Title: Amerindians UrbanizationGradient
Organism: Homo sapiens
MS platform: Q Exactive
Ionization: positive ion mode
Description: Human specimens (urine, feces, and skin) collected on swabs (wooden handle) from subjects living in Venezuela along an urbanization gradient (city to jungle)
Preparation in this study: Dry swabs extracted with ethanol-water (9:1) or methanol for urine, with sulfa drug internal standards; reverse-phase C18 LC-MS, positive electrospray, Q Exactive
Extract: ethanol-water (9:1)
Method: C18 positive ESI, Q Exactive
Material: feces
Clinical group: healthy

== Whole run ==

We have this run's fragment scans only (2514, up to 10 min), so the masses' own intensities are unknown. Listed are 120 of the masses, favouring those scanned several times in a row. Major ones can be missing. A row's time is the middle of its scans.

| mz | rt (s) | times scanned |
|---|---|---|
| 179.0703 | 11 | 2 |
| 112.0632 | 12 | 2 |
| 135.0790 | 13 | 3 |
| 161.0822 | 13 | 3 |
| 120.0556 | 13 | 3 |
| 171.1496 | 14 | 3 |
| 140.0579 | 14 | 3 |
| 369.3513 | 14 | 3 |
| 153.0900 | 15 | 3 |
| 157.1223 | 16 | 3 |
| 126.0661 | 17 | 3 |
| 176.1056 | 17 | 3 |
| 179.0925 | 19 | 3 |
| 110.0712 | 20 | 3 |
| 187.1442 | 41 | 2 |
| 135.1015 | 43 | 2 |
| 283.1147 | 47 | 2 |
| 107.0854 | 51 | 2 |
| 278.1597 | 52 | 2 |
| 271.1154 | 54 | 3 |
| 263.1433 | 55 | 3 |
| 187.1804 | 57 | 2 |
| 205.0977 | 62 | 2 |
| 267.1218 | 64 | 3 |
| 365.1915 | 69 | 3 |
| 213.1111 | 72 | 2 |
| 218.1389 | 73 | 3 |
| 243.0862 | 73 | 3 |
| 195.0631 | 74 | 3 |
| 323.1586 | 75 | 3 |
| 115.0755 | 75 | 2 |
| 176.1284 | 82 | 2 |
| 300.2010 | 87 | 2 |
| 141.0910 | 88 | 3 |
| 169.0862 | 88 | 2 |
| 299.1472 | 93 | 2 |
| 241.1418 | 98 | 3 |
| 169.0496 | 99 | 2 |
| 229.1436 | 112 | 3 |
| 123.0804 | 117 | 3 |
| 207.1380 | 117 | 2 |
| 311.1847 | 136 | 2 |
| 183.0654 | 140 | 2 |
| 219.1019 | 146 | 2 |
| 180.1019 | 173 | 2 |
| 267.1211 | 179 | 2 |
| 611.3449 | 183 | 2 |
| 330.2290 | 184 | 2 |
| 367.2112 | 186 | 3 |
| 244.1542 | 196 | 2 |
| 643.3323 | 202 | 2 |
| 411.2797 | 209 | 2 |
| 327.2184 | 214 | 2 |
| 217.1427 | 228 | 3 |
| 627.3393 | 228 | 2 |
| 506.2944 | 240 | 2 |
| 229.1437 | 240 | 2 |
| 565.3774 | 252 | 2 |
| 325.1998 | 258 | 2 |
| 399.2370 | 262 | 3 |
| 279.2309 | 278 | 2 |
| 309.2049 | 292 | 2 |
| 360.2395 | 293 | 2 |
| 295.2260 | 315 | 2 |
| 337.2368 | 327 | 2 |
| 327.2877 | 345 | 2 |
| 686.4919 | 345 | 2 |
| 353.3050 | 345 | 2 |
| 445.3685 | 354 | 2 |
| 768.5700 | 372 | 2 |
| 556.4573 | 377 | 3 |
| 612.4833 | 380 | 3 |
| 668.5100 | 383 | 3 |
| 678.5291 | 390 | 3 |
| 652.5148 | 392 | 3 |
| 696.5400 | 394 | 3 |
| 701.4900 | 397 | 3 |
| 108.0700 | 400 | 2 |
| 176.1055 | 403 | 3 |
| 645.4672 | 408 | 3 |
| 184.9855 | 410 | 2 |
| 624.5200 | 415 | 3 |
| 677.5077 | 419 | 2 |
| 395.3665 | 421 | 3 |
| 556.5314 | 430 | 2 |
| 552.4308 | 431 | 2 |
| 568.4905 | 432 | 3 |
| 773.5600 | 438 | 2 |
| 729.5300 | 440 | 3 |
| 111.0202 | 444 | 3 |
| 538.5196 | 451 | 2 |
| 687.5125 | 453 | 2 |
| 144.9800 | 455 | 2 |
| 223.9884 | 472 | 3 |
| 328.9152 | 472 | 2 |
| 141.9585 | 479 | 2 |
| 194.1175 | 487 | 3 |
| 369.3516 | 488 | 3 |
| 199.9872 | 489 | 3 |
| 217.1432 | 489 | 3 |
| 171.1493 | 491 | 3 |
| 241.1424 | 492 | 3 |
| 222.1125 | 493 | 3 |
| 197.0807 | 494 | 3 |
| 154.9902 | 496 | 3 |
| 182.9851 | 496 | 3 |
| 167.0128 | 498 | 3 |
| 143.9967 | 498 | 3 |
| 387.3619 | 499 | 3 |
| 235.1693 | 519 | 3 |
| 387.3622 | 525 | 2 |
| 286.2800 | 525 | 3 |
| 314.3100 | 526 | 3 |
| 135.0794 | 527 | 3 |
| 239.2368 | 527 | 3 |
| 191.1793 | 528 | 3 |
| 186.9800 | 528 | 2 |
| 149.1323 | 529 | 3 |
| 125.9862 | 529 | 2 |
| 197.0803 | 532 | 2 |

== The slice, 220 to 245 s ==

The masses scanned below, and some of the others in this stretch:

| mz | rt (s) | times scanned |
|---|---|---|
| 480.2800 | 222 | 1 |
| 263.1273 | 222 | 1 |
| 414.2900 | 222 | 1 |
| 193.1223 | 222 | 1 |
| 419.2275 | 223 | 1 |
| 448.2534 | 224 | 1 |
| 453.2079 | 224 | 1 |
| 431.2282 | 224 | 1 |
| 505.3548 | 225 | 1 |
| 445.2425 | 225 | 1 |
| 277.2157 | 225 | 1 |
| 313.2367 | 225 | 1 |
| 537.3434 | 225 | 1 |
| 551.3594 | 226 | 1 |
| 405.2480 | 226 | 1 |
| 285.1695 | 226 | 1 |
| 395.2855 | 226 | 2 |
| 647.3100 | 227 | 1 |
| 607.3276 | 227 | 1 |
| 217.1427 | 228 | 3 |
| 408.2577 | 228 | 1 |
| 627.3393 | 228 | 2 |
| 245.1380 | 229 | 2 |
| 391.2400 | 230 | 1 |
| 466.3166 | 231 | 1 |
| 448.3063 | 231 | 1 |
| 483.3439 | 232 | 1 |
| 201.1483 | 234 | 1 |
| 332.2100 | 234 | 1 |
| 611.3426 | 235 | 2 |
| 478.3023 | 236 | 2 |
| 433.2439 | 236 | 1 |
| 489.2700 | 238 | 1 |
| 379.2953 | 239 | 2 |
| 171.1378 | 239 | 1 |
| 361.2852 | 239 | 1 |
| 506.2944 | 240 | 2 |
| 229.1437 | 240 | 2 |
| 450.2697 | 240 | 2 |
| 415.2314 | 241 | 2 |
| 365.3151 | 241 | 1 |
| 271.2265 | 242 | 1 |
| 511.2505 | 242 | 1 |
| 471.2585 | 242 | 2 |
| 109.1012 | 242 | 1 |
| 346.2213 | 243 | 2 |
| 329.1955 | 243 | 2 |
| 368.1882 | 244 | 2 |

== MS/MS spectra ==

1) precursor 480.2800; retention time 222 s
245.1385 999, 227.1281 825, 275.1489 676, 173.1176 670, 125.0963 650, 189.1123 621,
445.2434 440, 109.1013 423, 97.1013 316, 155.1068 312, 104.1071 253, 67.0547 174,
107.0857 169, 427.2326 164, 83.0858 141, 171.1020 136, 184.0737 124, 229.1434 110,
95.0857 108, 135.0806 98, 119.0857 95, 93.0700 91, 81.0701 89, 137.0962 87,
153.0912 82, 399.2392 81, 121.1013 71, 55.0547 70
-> The ion is C22H42NO10+. Estimated probability 1.00.
Assigned peaks:
  55.0547 C4H7+
  67.0547 C5H7+
  81.0701 C6H9+
  83.0858 C6H11+
  93.0700 C7H9+
  95.0857 C7H11+
  97.1013 C7H13+
  107.0857 C8H11+
  109.1013 C8H13+
  119.0857 C9H11+
  135.0806 C9H11O+
  137.0962 C9H13O+
  153.0912 C9H13O2+
  155.1068 C9H15O2+
  171.1020 C9H15O3+
  173.1176 C9H17O3+
  189.1123 C9H17O4+
  227.1281 C12H19O4+
  229.1434 C12H21O4+
  245.1385 C12H21O5+
  275.1489 C13H23O6+
  399.2392 C21H35O7+
  427.2326 C22H35O8+ loss of 2 H2O + NH3
  445.2434 C22H37O9+ loss of H2O + NH3

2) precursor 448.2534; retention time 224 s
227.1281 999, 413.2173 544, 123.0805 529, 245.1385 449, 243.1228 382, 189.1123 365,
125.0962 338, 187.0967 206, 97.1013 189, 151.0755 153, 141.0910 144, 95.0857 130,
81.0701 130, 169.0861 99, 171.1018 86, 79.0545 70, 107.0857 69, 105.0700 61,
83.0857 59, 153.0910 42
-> Tentative composition C21H38NO9+.
Assigned peaks:
  79.0545 C6H7+
  81.0701 C6H9+
  83.0857 C6H11+
  95.0857 C7H11+
  97.1013 C7H13+
  105.0700 C8H9+
  107.0857 C8H11+
  141.0910 C8H13O2+
  151.0755 C9H11O2+
  153.0910 C9H13O2+
  169.0861 C9H13O3+
  171.1018 C9H15O3+
  187.0967 C9H15O4+
  189.1123 C9H17O4+
  227.1281 C12H19O4+
  243.1228 C12H19O5+
  245.1385 C12H21O5+
  413.2173 C21H33O8+ loss of H2O + NH3

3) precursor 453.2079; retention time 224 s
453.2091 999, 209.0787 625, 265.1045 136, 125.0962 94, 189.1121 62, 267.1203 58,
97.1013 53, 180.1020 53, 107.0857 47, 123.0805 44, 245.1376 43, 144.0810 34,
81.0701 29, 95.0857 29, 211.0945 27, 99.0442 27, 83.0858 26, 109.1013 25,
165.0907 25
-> C21H34NaO9+; most likely C21H34O9 as [M+Na]+. No structure assigned. Estimated probability 0.88.
Assigned peaks:
  81.0701 C6H9+
  83.0858 C6H11+
  95.0857 C7H11+
  97.1013 C7H13+
  99.0442 C5H7O2+
  107.0857 C8H11+
  109.1013 C8H13+
  165.0907 C10H13O2+
  189.1121 C9H17O4+
  209.0787 C9H14NaO4+
  211.0945 C9H16NaO4+
  245.1376 C12H21O5+
  265.1045 C12H18NaO5+ loss of C9H16O4
  267.1203 C12H20NaO5+ loss of C9H14O4
  453.2091 precursor

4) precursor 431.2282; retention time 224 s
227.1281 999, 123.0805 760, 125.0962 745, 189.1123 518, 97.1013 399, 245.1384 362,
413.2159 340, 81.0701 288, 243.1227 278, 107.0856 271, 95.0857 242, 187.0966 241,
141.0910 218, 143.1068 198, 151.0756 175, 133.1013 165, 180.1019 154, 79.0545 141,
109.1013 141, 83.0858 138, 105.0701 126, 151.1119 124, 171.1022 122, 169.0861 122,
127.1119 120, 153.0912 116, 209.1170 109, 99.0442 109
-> Tentative composition C21H35O9+.
Assigned peaks:
  79.0545 C6H7+
  81.0701 C6H9+
  83.0858 C6H11+
  95.0857 C7H11+
  97.1013 C7H13+
  99.0442 C5H7O2+
  105.0701 C8H9+
  107.0856 C8H11+
  109.1013 C8H13+
  127.1119 C8H15O+
  141.0910 C8H13O2+
  143.1068 C8H15O2+
  151.0756 C9H11O2+
  151.1119 C10H15O+
  153.0912 C9H13O2+
  169.0861 C9H13O3+
  171.1022 C9H15O3+
  187.0966 C9H15O4+
  189.1123 C9H17O4+
  209.1170 C12H17O3+
  227.1281 C12H19O4+
  243.1227 C12H19O5+ loss of C9H16O4
  245.1384 C12H21O5+ loss of C9H14O4
  413.2159 C21H33O8+ loss of H2O

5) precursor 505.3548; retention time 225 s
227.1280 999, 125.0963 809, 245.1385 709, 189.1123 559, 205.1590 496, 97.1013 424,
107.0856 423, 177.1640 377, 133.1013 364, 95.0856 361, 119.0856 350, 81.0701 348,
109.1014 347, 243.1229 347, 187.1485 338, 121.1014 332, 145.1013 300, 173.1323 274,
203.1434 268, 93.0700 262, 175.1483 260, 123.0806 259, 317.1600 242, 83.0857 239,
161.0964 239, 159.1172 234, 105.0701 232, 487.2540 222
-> C30H49O6+; most likely C30H48O6 as [M+H]+. No structure assigned. This scan alone may not settle the call. Estimated probability 0.84.
Possible structures for C30H48O6 [M+H]+ (probability):
  0.13 Myrianthic acid, CC1CCC2(C(=O)O)CCC3(C)C(=CCC4C5(C)CC(O)C(O)C(C)(CO)C5CCC43C)C2C1(C)O
  0.08 Arjungenin, CC1(C)CCC2(C(=O)O)CCC3(C)C(=CCC4C5(C)CC(O)C(O)C(C)(CO)C5CCC43C)C2C1O
  0.03 1,2,3,19-Tetrahydroxyurs-12-en-28-oic acid, CC1CCC2(C(=O)O)CCC3(C)C(=CCC4C5(C)C(O)C(O)C(O)C(C)(C)C5CCC43C)C2C1(C)O
  0.76 other
Assigned peaks:
  81.0701 C6H9+
  83.0857 C6H11+
  93.0700 C7H9+
  95.0856 C7H11+
  97.1013 C7H13+
  105.0701 C8H9+
  107.0856 C8H11+
  109.1014 C8H13+
  119.0856 C9H11+
  145.1013 C11H13+
  159.1172 C12H15+
  161.0964 C11H13O+
  173.1323 C13H17+
  175.1483 C13H19+
  177.1640 C13H21+
  187.1485 C14H19+
  189.1123 C9H17O4+
  203.1434 C14H19O+
  205.1590 C14H21O+
  227.1280 C12H19O4+
  243.1229 C12H19O5+
  245.1385 C12H21O5+

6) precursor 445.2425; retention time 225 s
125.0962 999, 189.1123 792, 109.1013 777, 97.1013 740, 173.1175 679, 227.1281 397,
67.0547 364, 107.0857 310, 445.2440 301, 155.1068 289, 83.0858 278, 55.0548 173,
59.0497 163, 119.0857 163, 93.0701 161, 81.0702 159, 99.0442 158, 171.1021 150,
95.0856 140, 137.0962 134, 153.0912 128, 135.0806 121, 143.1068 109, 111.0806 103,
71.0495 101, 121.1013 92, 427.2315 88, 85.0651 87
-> C22H37O9+; most likely C22H36O9 as [M+H]+. No structure assigned. Estimated probability 0.73.
Assigned peaks:
  55.0548 C4H7+
  59.0497 C3H7O+
  67.0547 C5H7+
  71.0495 C4H7O+
  81.0702 C6H9+
  83.0858 C6H11+
  85.0651 C5H9O+
  93.0701 C7H9+
  95.0856 C7H11+
  97.1013 C7H13+
  99.0442 C5H7O2+
  107.0857 C8H11+
  109.1013 C8H13+
  111.0806 C7H11O+
  119.0857 C9H11+
  135.0806 C9H11O+
  137.0962 C9H13O+
  143.1068 C8H15O2+
  153.0912 C9H13O2+
  155.1068 C9H15O2+
  171.1021 C9H15O3+
  173.1175 C9H17O3+
  189.1123 C9H17O4+
  227.1281 C12H19O4+
  427.2315 C22H35O8+ loss of H2O
  445.2440 precursor

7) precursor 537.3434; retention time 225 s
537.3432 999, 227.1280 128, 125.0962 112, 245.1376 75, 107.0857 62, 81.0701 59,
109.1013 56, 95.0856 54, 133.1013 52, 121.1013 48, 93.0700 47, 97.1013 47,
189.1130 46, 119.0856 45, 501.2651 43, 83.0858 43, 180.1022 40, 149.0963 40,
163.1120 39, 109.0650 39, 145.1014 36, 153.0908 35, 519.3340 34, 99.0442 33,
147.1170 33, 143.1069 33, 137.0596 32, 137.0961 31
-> Tentative composition C30H49O8+. This ion alone may not settle the call. Estimated probability 0.67.
Assigned peaks:
  81.0701 C6H9+
  83.0858 C6H11+
  93.0700 C7H9+
  95.0856 C7H11+
  97.1013 C7H13+
  99.0442 C5H7O2+
  107.0857 C8H11+
  109.0650 C7H9O+
  109.1013 C8H13+
  119.0856 C9H11+
  137.0596 C8H9O2+
  137.0961 C9H13O+
  143.1069 C8H15O2+
  145.1014 C11H13+
  147.1170 C11H15+
  149.0963 C10H13O+
  153.0908 C9H13O2+
  163.1120 C11H15O+
  189.1130 C9H17O4+
  227.1280 C12H19O4+
  245.1376 C12H21O5+
  519.3340 C30H47O7+ loss of H2O
  537.3432 precursor

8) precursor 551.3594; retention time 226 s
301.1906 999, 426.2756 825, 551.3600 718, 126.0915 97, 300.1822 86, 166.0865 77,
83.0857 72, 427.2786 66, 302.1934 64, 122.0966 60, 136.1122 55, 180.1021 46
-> Tentative composition C32H47N4O4+. Estimated probability 0.50.
Assigned peaks:
  83.0857 C6H11+
  122.0966 C8H12N+
  126.0915 C7H12NO+
  136.1122 C9H14N+
  166.0865 C9H12NO2+
  180.1021 C10H14NO2+
  301.1906 C18H25N2O2+
  426.2756 C25H36N3O3+ loss of C7H11NO
  551.3600 precursor

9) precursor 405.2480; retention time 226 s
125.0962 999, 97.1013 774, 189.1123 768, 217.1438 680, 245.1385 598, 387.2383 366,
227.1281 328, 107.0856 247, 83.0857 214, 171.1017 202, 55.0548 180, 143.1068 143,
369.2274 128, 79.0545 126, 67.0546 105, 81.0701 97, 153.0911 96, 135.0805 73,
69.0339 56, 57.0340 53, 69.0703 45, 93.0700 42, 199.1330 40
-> Tentative composition C20H37O8+.
Assigned peaks:
  55.0548 C4H7+
  57.0340 C3H5O+
  67.0546 C5H7+
  69.0339 C4H5O+
  69.0703 C5H9+
  79.0545 C6H7+
  81.0701 C6H9+
  83.0857 C6H11+
  93.0700 C7H9+
  97.1013 C7H13+
  107.0856 C8H11+
  135.0805 C9H11O+
  143.1068 C8H15O2+
  153.0911 C9H13O2+
  171.1017 C9H15O3+
  189.1123 C9H17O4+
  199.1330 C11H19O3+
  217.1438 C11H21O4+ loss of C9H16O4
  227.1281 C12H19O4+ loss of C8H18O4
  245.1385 C12H21O5+ loss of C8H16O3
  369.2274 C20H33O6+ loss of 2 H2O
  387.2383 C20H35O7+ loss of H2O

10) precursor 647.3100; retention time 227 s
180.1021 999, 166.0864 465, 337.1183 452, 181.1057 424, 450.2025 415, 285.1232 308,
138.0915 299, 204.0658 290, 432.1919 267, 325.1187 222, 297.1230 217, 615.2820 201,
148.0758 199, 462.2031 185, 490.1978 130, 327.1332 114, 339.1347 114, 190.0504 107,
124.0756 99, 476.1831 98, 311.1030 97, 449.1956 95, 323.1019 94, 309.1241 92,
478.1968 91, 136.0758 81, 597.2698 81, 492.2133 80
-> C35H43N4O8+; most likely C35H42N4O8 as [M+H]+. No structure assigned. Estimated probability 0.94.
Possible structures for C35H42N4O8 [M+H]+ (probability):
  0.13 CCC1=C(C)C(Cc2[nH]c(C3c4[nH]c(Cc5[nH]c(C=O)c(C)c5CCO)c(C)c4C(=O)C3C(=O)OC)c(CCC(=O)O)c2C)NC1=O (in silico)
  0.06 C=CC1=C(C)C(Cc2[nH]c(C3c4[nH]c(CC5(CO)NC(=O)C(C)=C5CC)c(C)c4C(=O)C3C(=O)OC)c(CCC(=O)O)c2C)NC1=O
  0.81 other
Assigned peaks:
  124.0756 C7H10NO+
  136.0758 C8H10NO+
  138.0915 C8H12NO+
  148.0758 C9H10NO+
  166.0864 C9H12NO2+
  180.1021 C10H14NO2+
  190.0504 C10H8NO3+
  204.0658 C11H10NO3+
  285.1232 C16H17N2O3+
  297.1230 C17H17N2O3+
  309.1241 C18H17N2O3+
  311.1030 C17H15N2O4+
  323.1019 C18H15N2O4+
  325.1187 C18H17N2O4+
  327.1332 C18H19N2O4+
  337.1183 C19H17N2O4+
  339.1347 C19H19N2O4+
  432.1919 C25H26N3O4+
  449.1956 C27H29O6+ loss of C8H14N4O2
  450.2025 C25H28N3O5+ loss of C10H15NO3
  462.2031 C26H28N3O5+ loss of C9H15NO3
  476.1831 C26H26N3O6+ loss of C9H17NO2
  478.1968 C26H28N3O6+ loss of C9H15NO2
  490.1978 C27H28N3O6+ loss of C8H15NO2
  492.2133 C27H30N3O6+ loss of C8H13NO2
  597.2698 C34H37N4O6+
  615.2820 C34H39N4O7+ loss of CH4O

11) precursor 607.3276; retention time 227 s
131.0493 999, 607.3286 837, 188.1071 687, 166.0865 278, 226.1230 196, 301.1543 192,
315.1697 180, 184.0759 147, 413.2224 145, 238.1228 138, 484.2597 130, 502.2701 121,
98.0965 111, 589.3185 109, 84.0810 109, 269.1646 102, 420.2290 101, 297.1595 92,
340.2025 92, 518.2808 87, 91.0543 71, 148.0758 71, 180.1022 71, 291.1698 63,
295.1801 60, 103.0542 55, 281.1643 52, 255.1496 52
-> Tentative composition C37H43N4O4+. Estimated probability 0.80.
Assigned peaks:
  84.0810 C5H10N+
  91.0543 C7H7+
  98.0965 C6H12N+
  103.0542 C8H7+
  131.0493 C9H7O+
  148.0758 C9H10NO+
  166.0865 C9H12NO2+
  180.1022 C10H14NO2+
  184.0759 C12H10NO+
  188.1071 C12H14NO+
  226.1230 C15H16NO+
  238.1228 C16H16NO+
  255.1496 C16H19N2O+
  269.1646 C17H21N2O+
  281.1643 C18H21N2O+
  291.1698 C16H23N2O3+
  295.1801 C19H23N2O+
  297.1595 C18H21N2O2+
  301.1543 C17H21N2O3+
  315.1697 C18H23N2O3+
  340.2025 C20H26N3O2+
  413.2224 C27H29N2O2+ loss of C10H14N2O2
  420.2290 C25H30N3O3+ loss of C12H13NO
  484.2597 C30H34N3O3+ loss of C7H9NO
  502.2701 C30H36N3O4+ loss of C7H7N
  518.2808 C34H36N3O2+ loss of C3H7NO2
  589.3185 C37H41N4O3+ loss of H2O
  607.3286 precursor

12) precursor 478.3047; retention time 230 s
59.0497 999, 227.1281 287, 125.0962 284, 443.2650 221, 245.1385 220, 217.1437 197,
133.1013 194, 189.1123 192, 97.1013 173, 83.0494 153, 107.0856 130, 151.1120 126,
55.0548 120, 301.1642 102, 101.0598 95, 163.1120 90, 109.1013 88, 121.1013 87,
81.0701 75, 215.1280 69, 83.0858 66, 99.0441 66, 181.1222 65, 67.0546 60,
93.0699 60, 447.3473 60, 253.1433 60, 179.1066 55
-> Fragments with one fitting formula: 163.1120 C11H15O+, 151.1120 C10H15O+, 109.1013 C8H13+, 107.0856 C8H11+, 101.0598 C5H9O2+, 99.0441 C5H7O2+, 97.1013 C7H13+, 93.0699 C7H9+, 83.0858 C6H11+, 83.0494 C5H7O+, 81.0701 C6H9+, 67.0546 C5H7+, 59.0497 C3H7O+, 55.0548 C4H7+.

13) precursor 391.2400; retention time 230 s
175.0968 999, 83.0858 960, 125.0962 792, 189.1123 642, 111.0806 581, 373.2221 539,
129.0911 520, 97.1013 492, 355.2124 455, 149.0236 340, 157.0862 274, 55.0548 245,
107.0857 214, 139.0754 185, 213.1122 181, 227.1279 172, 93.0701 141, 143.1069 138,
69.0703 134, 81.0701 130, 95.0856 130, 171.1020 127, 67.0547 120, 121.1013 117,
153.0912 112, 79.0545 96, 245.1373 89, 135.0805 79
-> Fragments with one fitting formula: 171.1020 C9H15O3+, 157.0862 C8H13O3+, 143.1069 C8H15O2+, 135.0805 C9H11O+, 129.0911 C7H13O2+, 111.0806 C7H11O+, 107.0857 C8H11+, 97.1013 C7H13+, 95.0856 C7H11+, 93.0701 C7H9+, 83.0858 C6H11+, 81.0701 C6H9+, 79.0545 C6H7+, 69.0703 C5H9+, 67.0547 C5H7+, 55.0548 C4H7+.

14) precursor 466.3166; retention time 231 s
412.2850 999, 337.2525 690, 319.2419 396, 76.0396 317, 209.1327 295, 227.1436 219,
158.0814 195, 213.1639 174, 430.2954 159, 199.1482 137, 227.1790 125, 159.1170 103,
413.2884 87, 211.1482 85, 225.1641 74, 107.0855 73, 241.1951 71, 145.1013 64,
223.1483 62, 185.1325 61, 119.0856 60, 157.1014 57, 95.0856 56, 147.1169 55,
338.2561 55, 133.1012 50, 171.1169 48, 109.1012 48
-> Putatively glycocholic acid (C26H43NO6, [M+H]+): C12CCC(C(C)CCC(=O)NCC(=O)O)C1(C)C(O)CC1C2C(O)CC2CC(O)CCC21C.
Assigned peaks:
  76.0396 C2H6NO2+
  95.0856 C7H11+
  107.0855 C8H11+
  109.1012 C8H13+
  119.0856 C9H11+
  145.1013 C11H13+
  147.1169 C11H15+
  157.1014 C12H13+
  158.0814 C7H12NO3+
  159.1170 C12H15+
  171.1169 C13H15+
  185.1325 C14H17+
  199.1482 C15H19+
  209.1327 C16H17+
  211.1482 C16H19+
  213.1639 C16H21+
  223.1483 C17H19+
  225.1641 C17H21+
  227.1436 C16H19O+
  227.1790 C17H23+
  241.1951 C18H25+
  319.2419 C24H31+
  337.2525 C24H33O+
  412.2850 C26H38NO3+ loss of 3 H2O
  430.2954 C26H40NO4+ loss of 2 H2O

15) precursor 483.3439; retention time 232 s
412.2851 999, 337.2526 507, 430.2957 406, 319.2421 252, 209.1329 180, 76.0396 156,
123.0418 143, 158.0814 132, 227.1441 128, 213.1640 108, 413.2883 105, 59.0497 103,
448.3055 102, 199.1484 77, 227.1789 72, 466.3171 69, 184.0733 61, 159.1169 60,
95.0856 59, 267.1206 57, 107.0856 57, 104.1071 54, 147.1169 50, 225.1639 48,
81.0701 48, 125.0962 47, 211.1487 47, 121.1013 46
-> Appears at about the same time as scan 14, and the two masses fit one molecule, C26H43NO6, as [M+H]+ there and [M+NH4]+ here. C26H43NO6, [M+NH4]+: glycocholic acid or an isomer (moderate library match). CC(CCC(=O)NCC(=O)O)C1CCC2C3C(O)CC4CC(O)CCC4(C)C3CC(O)C12C.
Assigned peaks:
  76.0396 C2H6NO2+
  81.0701 C6H9+
  95.0856 C7H11+
  107.0856 C8H11+
  147.1169 C11H15+
  158.0814 C7H12NO3+
  159.1169 C12H15+
  199.1484 C15H19+
  209.1329 C16H17+
  211.1487 C16H19+
  213.1640 C16H21+
  225.1639 C17H21+
  227.1441 C16H19O+
  227.1789 C17H23+
  319.2421 C24H31+
  337.2526 C24H33O+
  412.2851 C26H38NO3+
  430.2957 C26H40NO4+ loss of 2 H2O + NH3

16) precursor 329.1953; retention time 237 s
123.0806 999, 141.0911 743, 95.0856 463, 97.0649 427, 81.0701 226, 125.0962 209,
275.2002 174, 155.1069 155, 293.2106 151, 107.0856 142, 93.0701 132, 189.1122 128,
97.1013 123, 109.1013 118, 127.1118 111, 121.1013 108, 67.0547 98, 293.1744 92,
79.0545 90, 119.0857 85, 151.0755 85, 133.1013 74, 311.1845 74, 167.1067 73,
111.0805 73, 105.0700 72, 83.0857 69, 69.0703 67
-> Tentative composition C17H29O6+. Estimated probability 0.87.
Assigned peaks:
  67.0547 C5H7+
  69.0703 C5H9+
  79.0545 C6H7+
  81.0701 C6H9+
  83.0857 C6H11+
  93.0701 C7H9+
  95.0856 C7H11+
  97.0649 C6H9O+
  97.1013 C7H13+
  105.0700 C8H9+
  107.0856 C8H11+
  109.1013 C8H13+
  111.0805 C7H11O+
  119.0857 C9H11+
  127.1118 C8H15O+
  141.0911 C8H13O2+ loss of C9H16O4
  151.0755 C9H11O2+ loss of C8H18O4
  155.1069 C9H15O2+ loss of C8H14O4
  167.1067 C10H15O2+ loss of C7H14O4
  189.1122 C9H17O4+ loss of C8H12O2
  293.1744 C17H25O4+ loss of 2 H2O
  311.1845 C17H27O5+ loss of H2O

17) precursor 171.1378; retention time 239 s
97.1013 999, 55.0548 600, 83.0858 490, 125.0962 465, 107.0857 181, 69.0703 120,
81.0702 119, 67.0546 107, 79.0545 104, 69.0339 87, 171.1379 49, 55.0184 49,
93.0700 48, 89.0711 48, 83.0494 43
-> The ion is C10H19O2+. Possibly formed in the source. Estimated probability 1.00.
Assigned peaks:
  55.0184 C3H3O+ loss of C7H16O
  55.0548 C4H7+ loss of C6H12O2
  67.0546 C5H7+ loss of C5H12O2
  69.0339 C4H5O+ loss of C6H14O
  69.0703 C5H9+ loss of C5H10O2
  79.0545 C6H7+
  81.0702 C6H9+ loss of C4H10O2
  83.0494 C5H7O+ loss of C5H12O
  83.0858 C6H11+ loss of C4H8O2
  93.0700 C7H9+
  97.1013 C7H13+ loss of C3H6O2
  107.0857 C8H11+
  171.1379 precursor

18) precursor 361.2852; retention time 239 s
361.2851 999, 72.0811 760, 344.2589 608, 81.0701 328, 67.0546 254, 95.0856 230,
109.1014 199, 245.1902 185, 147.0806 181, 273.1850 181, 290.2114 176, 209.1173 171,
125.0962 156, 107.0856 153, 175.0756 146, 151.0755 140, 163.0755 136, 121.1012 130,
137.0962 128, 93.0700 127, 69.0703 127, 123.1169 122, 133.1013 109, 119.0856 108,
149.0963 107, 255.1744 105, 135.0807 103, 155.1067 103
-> Tentative composition C22H37N2O2+. Estimated probability 0.52.
Assigned peaks:
  67.0546 C5H7+
  69.0703 C5H9+
  72.0811 C4H10N+
  81.0701 C6H9+
  93.0700 C7H9+
  95.0856 C7H11+
  107.0856 C8H11+
  109.1014 C8H13+
  119.0856 C9H11+
  123.1169 C9H15+
  135.0807 C9H11O+
  137.0962 C9H13O+
  147.0806 C10H11O+
  149.0963 C10H13O+
  151.0755 C9H11O2+
  155.1067 C9H15O2+
  163.0755 C10H11O2+ loss of C12H26N2
  175.0756 C11H11O2+ loss of C11H26N2
  245.1902 C17H25O+ loss of C5H12N2O
  273.1850 C18H25O2+ loss of C4H12N2
  290.2114 C18H28NO2+ loss of C4H9N
  344.2589 C22H34NO2+ loss of NH3
  361.2851 precursor

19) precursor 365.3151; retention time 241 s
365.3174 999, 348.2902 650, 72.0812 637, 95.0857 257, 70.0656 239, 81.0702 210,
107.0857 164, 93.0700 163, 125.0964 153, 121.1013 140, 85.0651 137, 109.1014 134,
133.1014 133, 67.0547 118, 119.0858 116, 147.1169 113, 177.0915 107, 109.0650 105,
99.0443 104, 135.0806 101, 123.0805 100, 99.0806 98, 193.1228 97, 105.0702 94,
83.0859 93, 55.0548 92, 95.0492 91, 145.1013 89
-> Tentative composition C22H41N2O2+. This ion alone may not settle the call. Estimated probability 0.80.
Assigned peaks:
  55.0548 C4H7+
  67.0547 C5H7+
  70.0656 C4H8N+
  72.0812 C4H10N+
  81.0702 C6H9+
  83.0859 C6H11+
  85.0651 C5H9O+
  93.0700 C7H9+
  95.0492 C6H7O+
  95.0857 C7H11+
  99.0443 C5H7O2+
  99.0806 C6H11O+
  105.0702 C8H9+
  107.0857 C8H11+
  109.0650 C7H9O+
  109.1014 C8H13+
  119.0858 C9H11+
  135.0806 C9H11O+
  145.1013 C11H13+
  147.1169 C11H15+
  177.0915 C11H13O2+
  193.1228 C12H17O2+ loss of C10H24N2
  348.2902 C22H38NO2+ loss of NH3
  365.3174 precursor

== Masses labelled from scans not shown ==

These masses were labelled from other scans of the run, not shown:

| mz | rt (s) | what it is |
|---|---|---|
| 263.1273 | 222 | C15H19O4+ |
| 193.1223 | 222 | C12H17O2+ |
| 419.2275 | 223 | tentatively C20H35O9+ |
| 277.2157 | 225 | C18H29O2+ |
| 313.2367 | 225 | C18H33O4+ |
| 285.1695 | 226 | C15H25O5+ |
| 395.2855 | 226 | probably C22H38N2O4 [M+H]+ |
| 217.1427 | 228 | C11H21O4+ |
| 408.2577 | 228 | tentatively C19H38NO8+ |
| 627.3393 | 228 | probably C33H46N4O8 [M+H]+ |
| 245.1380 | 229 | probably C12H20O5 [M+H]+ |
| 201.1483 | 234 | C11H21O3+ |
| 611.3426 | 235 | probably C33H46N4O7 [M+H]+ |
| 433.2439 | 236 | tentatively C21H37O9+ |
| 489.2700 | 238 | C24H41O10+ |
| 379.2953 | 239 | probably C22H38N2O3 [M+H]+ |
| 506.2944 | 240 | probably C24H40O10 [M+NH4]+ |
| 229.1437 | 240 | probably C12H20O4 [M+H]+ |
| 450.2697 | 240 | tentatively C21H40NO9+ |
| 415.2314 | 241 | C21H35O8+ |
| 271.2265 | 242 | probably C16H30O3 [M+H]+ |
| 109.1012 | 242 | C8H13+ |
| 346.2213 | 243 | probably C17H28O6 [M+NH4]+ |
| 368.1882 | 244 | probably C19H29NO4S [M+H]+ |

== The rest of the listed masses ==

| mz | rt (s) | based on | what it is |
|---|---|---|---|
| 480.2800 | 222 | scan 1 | C22H42NO10+ |
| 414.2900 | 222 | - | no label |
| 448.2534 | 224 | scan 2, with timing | probably [M+NH4]+ of the molecule that gives 453.2079 (C21H34O9) |
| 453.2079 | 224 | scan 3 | probably C21H34O9 [M+Na]+ |
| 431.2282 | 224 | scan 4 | tentatively C21H35O9+ |
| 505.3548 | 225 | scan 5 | probably C30H48O6 [M+H]+ |
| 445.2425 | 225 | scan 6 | probably C22H36O9 [M+H]+ |
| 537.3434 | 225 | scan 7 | tentatively C30H49O8+ |
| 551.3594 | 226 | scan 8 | tentatively C32H47N4O4+ |
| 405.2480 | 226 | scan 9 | tentatively C20H37O8+ |
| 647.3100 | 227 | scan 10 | probably C35H42N4O8 [M+H]+ |
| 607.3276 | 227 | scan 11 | tentatively C37H43N4O4+ |
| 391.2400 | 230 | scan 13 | no label |
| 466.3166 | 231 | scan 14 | putatively glycocholic acid, C26H43NO6 [M+H]+ |
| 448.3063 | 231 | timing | probably [M+H-H2O]+ of the molecule that gives 466.3166 (putatively glycocholic acid) |
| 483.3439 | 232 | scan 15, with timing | probably [M+NH4]+ of the molecule that gives 466.3166 (putatively glycocholic acid) |
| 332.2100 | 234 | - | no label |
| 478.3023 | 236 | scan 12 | no label |
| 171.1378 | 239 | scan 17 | C10H19O2+ |
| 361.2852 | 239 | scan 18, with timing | probably [M+H-H2O]+ of the molecule that gives 379.2953 (C22H38N2O3) |
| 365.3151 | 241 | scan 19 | tentatively C22H41N2O2+ |
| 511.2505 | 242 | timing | probably [M+Na]+ of the molecule that gives 506.2944 (C24H40O10) |
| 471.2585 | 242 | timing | probably [M+H-H2O]+ of the molecule that gives 506.2944 (C24H40O10) |
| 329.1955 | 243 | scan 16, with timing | probably [M+H]+ of the molecule that gives 346.2213 (C17H28O6) |

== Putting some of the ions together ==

- At 224 s, 2 masses probably come from one molecule, C21H34O9: 453.2079 [M+Na]+ and 448.2534 [M+NH4]+.
- At 231 s, 3 masses probably come from one molecule, putatively glycocholic acid (C26H43NO6): 466.3166 [M+H]+, 483.3439 [M+NH4]+ and 448.3063 [M+H-H2O]+.
- At 239 s, 2 masses probably come from one molecule, C22H38N2O3: 379.2953 [M+H]+ and 361.2852 [M+H-H2O]+.
- At 240 s, 3 masses probably come from one molecule, C24H40O10: 506.2944 [M+NH4]+, 511.2505 [M+Na]+ and 471.2585 [M+H-H2O]+.
- At 243 s, 2 masses probably come from one molecule, C17H28O6: 346.2213 [M+NH4]+ and 329.1955 [M+H]+.